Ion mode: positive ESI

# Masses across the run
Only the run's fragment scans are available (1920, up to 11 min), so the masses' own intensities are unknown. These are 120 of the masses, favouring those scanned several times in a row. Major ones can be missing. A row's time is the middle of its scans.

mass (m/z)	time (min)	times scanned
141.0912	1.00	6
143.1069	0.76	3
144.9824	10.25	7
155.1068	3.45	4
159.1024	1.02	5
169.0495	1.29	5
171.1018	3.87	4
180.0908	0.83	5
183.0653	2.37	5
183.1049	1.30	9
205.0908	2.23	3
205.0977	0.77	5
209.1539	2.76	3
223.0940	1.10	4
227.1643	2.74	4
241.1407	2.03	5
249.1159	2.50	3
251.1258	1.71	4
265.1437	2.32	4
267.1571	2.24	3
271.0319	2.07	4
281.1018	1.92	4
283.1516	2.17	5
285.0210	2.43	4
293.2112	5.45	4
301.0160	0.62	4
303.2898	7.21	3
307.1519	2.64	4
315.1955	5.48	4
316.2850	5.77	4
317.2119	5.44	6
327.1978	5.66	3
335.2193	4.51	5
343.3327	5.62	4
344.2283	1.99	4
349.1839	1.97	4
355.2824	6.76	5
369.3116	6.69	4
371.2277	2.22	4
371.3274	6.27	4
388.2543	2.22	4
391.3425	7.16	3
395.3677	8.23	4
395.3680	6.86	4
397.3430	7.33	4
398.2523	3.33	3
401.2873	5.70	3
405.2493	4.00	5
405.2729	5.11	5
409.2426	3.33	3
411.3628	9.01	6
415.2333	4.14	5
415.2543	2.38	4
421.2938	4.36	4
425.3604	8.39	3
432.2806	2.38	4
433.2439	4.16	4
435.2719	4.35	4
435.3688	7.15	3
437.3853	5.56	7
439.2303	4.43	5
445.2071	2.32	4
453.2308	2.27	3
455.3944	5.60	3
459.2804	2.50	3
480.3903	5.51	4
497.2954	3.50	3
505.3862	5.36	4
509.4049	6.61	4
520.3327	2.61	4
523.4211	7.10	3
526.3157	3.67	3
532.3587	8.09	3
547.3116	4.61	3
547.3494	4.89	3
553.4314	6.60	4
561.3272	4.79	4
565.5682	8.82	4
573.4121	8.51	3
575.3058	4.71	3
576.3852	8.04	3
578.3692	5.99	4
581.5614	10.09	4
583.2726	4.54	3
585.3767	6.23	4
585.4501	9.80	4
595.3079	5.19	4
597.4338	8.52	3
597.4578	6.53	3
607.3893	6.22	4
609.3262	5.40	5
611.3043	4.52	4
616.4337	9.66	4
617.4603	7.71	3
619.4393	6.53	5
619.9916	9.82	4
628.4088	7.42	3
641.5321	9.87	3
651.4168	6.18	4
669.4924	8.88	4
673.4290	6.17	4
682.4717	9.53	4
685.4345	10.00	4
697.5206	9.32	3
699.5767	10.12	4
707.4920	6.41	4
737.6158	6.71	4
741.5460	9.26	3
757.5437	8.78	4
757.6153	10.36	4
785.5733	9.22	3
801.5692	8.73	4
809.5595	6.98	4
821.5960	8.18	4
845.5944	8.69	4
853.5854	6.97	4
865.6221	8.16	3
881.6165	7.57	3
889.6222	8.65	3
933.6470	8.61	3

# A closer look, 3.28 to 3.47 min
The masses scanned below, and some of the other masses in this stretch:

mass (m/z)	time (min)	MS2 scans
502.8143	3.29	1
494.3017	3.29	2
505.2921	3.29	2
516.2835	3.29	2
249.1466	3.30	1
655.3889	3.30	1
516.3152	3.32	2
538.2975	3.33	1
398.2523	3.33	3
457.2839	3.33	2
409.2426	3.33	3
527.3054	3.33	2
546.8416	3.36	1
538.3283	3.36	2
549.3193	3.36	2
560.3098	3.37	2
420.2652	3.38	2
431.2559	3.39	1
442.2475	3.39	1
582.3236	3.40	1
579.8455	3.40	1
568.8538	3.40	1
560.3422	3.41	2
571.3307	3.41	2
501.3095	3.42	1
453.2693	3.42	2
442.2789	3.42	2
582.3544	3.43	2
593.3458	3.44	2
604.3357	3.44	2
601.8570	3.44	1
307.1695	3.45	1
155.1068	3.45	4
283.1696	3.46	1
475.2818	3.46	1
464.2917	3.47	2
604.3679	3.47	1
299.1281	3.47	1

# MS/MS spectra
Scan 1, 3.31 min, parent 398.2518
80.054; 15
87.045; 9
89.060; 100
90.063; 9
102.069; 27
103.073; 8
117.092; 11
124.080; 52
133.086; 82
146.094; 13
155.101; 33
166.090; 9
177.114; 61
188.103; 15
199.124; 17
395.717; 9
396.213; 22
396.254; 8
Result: Ion formula probably C21H36NO6+. This scan alone may not settle the call.
Annotated peaks:
87.045 C4H7O2+
117.092 C6H13O2+

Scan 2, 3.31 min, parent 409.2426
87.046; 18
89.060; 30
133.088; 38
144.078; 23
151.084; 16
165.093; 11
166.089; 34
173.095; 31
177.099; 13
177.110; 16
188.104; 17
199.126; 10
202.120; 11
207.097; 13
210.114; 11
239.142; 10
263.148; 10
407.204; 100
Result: C19H37O9+; most likely C19H36O9 as [M+H]+. No structure assigned. Some main peaks are unassigned, so the spectrum may be mixed.

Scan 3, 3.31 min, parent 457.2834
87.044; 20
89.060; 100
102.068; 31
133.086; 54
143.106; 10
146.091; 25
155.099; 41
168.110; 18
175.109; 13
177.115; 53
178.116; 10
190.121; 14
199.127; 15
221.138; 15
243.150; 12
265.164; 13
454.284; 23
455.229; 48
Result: Likely CCCCCCCCCCCCCOCCOCCOCCOCCOS(=O)(=O)O or a close isomer (C21H44O8S, [M+H]+).

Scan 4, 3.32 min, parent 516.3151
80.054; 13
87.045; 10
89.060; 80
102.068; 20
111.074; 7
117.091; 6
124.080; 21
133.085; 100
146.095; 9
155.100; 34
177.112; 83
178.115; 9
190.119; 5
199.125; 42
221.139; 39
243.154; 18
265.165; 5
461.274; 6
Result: Ion formula probably C26H46NO9+. This scan alone may not settle the call.
Annotated peaks:
87.045 C4H7O2+
89.060 C4H9O2+
117.091 C6H13O2+
221.139 C10H21O5+
265.165 C12H25O6+
461.274 C23H41O9+

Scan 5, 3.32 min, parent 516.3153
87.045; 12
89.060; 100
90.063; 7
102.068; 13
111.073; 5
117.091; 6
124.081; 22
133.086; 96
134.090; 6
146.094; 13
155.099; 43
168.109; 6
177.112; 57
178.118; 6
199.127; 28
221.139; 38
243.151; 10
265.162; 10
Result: Ion formula probably C26H46NO9+. This scan alone may not settle the call.
Annotated peaks:
87.045 C4H7O2+
89.060 C4H9O2+
117.091 C6H13O2+
221.139 C10H21O5+

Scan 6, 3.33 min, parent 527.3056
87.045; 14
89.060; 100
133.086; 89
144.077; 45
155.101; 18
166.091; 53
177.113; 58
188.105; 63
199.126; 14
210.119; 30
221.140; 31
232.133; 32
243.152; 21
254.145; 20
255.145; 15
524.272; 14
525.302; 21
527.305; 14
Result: Ion formula probably C24H47O12+. This scan alone may not settle the call.
Annotated peaks:
87.045 C4H7O2+
89.060 C4H9O2+
255.145 C10H23O7+

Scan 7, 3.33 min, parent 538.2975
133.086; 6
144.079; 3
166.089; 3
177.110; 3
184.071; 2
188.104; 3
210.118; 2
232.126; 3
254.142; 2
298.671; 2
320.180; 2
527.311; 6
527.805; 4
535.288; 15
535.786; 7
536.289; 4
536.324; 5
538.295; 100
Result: No formula scored well. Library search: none.

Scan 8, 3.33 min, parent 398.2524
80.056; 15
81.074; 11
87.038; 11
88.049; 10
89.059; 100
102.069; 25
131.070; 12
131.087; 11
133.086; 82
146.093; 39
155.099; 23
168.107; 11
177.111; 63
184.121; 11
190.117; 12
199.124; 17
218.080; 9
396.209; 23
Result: Ion formula probably C21H36NO6+. This scan alone may not settle the call.
Annotated peaks:
131.070 C6H11O3+

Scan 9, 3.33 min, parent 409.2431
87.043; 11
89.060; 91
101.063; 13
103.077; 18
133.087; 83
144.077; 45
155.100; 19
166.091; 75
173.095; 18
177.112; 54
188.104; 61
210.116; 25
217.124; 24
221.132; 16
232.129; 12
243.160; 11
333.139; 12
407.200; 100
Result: C19H37O9+; most likely C19H36O9 as [M+H]+. No structure assigned.

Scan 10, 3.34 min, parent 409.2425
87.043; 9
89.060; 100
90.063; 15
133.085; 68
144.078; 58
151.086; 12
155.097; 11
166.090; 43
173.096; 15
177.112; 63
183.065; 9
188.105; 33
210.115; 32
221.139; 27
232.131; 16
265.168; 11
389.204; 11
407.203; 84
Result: C19H37O9+; most likely C19H36O9 as [M+H]+. No structure assigned.
Annotated peaks:
87.043 C4H7O2+
89.060 C4H9O2+
173.096 C12H13O+
183.065 C9H11O4+
221.139 C10H21O5+
Ranked candidates for C19H36O9 [M+H]+:
C#CCOCCOCCOCCOCCOCCOCCOCCOCCO 0.40
something else 0.60

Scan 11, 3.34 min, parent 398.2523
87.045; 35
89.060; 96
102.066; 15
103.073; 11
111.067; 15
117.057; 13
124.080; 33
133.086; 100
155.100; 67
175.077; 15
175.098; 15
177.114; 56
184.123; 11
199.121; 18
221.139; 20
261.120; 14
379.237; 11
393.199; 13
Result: Ion formula probably C21H36NO6+. This scan alone may not settle the call.
Annotated peaks:
87.045 C4H7O2+
117.057 C8H7N+•
379.237 C21H33NO5+•

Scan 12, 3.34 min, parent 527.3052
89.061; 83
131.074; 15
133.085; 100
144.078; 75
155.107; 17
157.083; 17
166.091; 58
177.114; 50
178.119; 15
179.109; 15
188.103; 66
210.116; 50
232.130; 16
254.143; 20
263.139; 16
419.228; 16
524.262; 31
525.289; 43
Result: Ion formula probably C24H47O12+. This scan alone may not settle the call.

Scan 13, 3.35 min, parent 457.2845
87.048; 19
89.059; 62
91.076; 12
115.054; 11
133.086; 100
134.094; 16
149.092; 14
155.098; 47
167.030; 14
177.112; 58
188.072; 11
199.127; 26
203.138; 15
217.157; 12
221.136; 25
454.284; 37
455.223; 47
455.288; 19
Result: By mass alone: 149.092 C5H13N2O3+, 115.054 C9H7+, 91.076 C4H11O2+, 89.059 C4H9O2+. No formula scored well. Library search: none.

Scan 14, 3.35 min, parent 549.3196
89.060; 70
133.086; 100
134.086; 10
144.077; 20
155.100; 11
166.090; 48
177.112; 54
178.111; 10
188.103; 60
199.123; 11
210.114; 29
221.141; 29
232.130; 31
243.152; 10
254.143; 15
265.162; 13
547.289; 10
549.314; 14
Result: By mass alone: 144.077 C5H10N3O2+, 89.060 C4H9O2+. No formula scored well. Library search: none.

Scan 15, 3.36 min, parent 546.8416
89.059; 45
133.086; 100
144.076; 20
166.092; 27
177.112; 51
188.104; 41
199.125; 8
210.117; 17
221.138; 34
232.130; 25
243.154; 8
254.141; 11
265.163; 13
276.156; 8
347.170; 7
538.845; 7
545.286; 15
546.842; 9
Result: By mass alone: 144.076 C5H10N3O2+, 89.059 C4H9O2+. No formula scored well. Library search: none.

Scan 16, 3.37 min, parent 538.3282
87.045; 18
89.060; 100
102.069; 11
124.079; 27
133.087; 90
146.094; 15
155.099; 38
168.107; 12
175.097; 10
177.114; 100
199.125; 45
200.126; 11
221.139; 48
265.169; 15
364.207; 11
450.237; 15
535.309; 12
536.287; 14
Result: By mass alone: 89.060 C4H9O2+, 87.045 C4H7O2+. No formula scored well. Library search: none.

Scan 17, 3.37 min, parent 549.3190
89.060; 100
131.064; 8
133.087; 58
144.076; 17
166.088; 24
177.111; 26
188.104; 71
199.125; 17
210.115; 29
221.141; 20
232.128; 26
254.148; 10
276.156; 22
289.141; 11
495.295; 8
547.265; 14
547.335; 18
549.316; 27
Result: By mass alone: 144.076 C5H10N3O2+, 89.060 C4H9O2+. No formula scored well. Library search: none.

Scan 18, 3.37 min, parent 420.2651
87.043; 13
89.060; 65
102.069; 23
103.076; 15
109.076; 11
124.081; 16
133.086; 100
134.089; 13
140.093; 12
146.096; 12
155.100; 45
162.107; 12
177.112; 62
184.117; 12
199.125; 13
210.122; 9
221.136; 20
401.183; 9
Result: By mass alone: 140.093 C5H10N5+, 109.076 C6H9N2+, 103.076 C5H11O2+, 89.060 C4H9O2+. No formula scored well. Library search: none.

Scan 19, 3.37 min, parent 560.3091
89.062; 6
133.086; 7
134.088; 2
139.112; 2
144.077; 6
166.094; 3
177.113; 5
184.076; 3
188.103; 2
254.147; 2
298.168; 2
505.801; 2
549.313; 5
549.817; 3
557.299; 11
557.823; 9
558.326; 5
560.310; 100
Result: By mass alone: 144.077 C5H10N3O2+, 139.112 C9H15O+. No formula scored well. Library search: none.

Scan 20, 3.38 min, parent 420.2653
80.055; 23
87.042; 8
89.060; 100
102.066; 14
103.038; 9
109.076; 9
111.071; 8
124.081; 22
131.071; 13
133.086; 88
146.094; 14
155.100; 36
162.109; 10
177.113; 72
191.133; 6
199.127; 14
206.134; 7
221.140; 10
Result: By mass alone: 109.076 C6H9N2+, 103.038 C4H7O3+, 102.066 C3H8N3O+, 89.060 C4H9O2+. No formula scored well. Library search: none.

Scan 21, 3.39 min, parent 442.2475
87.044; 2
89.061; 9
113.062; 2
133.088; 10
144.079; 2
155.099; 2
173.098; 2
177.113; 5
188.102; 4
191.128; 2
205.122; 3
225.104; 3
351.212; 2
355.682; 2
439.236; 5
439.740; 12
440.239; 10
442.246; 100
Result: By mass alone: 87.044 C4H7O2+. No formula scored well. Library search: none.

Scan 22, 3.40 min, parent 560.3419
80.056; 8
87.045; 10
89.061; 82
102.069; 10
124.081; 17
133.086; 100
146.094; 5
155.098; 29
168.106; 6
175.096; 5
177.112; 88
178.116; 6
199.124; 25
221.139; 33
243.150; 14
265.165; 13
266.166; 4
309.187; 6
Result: Ion formula probably C28H50NO10+. This scan alone may not settle the call.
Annotated peaks:
87.045 C4H7O2+
175.096 C8H15O4+
221.139 C10H21O5+
265.165 C12H25O6+

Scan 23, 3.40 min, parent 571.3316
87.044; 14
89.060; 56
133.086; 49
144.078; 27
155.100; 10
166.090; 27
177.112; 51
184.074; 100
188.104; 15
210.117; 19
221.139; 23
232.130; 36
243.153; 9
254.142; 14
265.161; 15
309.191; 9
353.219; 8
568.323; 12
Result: By mass alone: 89.060 C4H9O2+, 87.044 C4H7O2+. No formula scored well. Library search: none.

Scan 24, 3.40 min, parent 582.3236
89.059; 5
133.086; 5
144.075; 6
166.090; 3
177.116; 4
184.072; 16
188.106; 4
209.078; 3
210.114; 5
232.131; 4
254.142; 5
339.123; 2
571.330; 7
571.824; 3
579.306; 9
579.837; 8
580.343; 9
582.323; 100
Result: No formula scored well. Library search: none.

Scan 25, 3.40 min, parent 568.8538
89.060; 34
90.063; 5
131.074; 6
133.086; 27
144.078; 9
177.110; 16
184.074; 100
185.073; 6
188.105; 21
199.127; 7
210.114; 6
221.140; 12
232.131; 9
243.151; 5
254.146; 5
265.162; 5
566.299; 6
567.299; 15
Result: By mass alone: 89.060 C4H9O2+. No formula scored well. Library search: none.

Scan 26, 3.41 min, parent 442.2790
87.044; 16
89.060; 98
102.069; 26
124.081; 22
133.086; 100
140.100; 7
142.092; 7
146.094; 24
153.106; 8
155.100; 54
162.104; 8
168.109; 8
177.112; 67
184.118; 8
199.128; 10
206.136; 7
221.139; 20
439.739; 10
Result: Ion formula probably C23H40NO7+. This scan alone may not settle the call.
Annotated peaks:
87.044 C4H7O2+
89.060 C4H9O2+
221.139 C10H21O5+

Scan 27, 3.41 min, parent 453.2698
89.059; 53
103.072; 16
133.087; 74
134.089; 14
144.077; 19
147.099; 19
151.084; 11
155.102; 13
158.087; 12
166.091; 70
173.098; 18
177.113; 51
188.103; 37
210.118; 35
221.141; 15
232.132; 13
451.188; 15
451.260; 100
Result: Ion formula probably C21H41O10+. This scan alone may not settle the call.

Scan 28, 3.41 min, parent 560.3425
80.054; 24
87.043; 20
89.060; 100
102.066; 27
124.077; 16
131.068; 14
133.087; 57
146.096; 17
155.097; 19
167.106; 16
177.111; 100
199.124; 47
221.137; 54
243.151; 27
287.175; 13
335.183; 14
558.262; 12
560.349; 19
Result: Ion formula probably C28H50NO10+. This scan alone may not settle the call.

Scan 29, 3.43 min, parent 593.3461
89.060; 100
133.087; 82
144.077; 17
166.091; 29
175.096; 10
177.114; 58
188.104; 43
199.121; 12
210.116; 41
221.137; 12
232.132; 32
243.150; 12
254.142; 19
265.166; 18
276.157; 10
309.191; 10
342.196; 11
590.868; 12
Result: By mass alone: 144.077 C5H10N3O2+, 89.060 C4H9O2+. No formula scored well. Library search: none.

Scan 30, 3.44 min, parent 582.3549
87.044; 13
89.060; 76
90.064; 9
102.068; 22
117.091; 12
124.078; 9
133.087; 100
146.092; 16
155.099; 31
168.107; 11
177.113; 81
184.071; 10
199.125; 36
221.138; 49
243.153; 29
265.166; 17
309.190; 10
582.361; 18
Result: By mass alone: 146.092 C5H12N3O2+, 117.091 C6H13O2+, 89.060 C4H9O2+, 87.044 C4H7O2+. No formula scored well. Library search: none.

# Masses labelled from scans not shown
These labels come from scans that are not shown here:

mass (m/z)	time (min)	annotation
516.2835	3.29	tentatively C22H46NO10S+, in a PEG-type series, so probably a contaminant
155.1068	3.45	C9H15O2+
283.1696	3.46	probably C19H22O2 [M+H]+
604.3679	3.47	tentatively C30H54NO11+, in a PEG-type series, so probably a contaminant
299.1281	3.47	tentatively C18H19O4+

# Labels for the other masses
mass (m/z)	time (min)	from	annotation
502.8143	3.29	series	likely a PEG-type polymer or detergent, in a series 44.026 Da apart in neutral mass
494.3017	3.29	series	likely a PEG-type polymer or detergent, in a series 44.026 Da apart in neutral mass
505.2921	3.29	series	likely a PEG-type polymer or detergent, in a series 44.026 Da apart in neutral mass
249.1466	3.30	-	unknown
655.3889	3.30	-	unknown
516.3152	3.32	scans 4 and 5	tentatively C26H46NO9+, in a PEG-type series, so probably a contaminant
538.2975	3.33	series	likely a PEG-type polymer or detergent, in a series 44.026 Da apart in neutral mass
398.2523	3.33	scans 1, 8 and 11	tentatively C21H36NO6+, in a PEG-type series, so probably a contaminant
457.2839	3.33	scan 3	likely CCCCCCCCCCCCCOCCOCCOCCOCCOS(=O)(=O)O or an isomer, C21H44O8S [M+H]+, usually a lab contaminant
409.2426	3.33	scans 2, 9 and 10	probably C19H36O9 [M+H]+ (the spectrum may be mixed), in a PEG-type series, so probably a contaminant
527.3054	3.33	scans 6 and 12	tentatively C24H47O12+, in a PEG-type series, so probably a contaminant
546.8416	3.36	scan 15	unknown
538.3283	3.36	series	likely a PEG-type polymer or detergent, in a series 44.026 Da apart in neutral mass
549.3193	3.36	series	likely a PEG-type polymer or detergent, in a series 44.026 Da apart in neutral mass
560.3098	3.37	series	likely a PEG-type polymer or detergent, in a series 44.026 Da apart in neutral mass
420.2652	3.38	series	likely a PEG-type polymer or detergent, in a series 44.026 Da apart in neutral mass
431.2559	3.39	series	likely a PEG-type polymer or detergent, in a series 44.026 Da apart in neutral mass
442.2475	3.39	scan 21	unknown
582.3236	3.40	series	likely a PEG-type polymer or detergent, in a series 44.026 Da apart in neutral mass
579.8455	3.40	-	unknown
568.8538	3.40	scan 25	unknown
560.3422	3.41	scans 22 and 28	tentatively C28H50NO10+, in a PEG-type series, so probably a contaminant
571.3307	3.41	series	likely a PEG-type polymer or detergent, in a series 44.026 Da apart in neutral mass
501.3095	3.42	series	likely a PEG-type polymer or detergent, in a series 44.026 Da apart in neutral mass
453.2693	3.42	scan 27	tentatively C21H41O10+, in a PEG-type series, so probably a contaminant
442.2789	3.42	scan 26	tentatively C23H40NO7+, in a PEG-type series, so probably a contaminant
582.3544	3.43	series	likely a PEG-type polymer or detergent, in a series 44.026 Da apart in neutral mass
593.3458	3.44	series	likely a PEG-type polymer or detergent, in a series 44.026 Da apart in neutral mass
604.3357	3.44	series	likely a PEG-type polymer or detergent, in a series 44.026 Da apart in neutral mass
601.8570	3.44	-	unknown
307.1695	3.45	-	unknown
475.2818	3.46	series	likely a PEG-type polymer or detergent, in a series 44.026 Da apart in neutral mass
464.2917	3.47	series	likely a PEG-type polymer or detergent, in a series 44.026 Da apart in neutral mass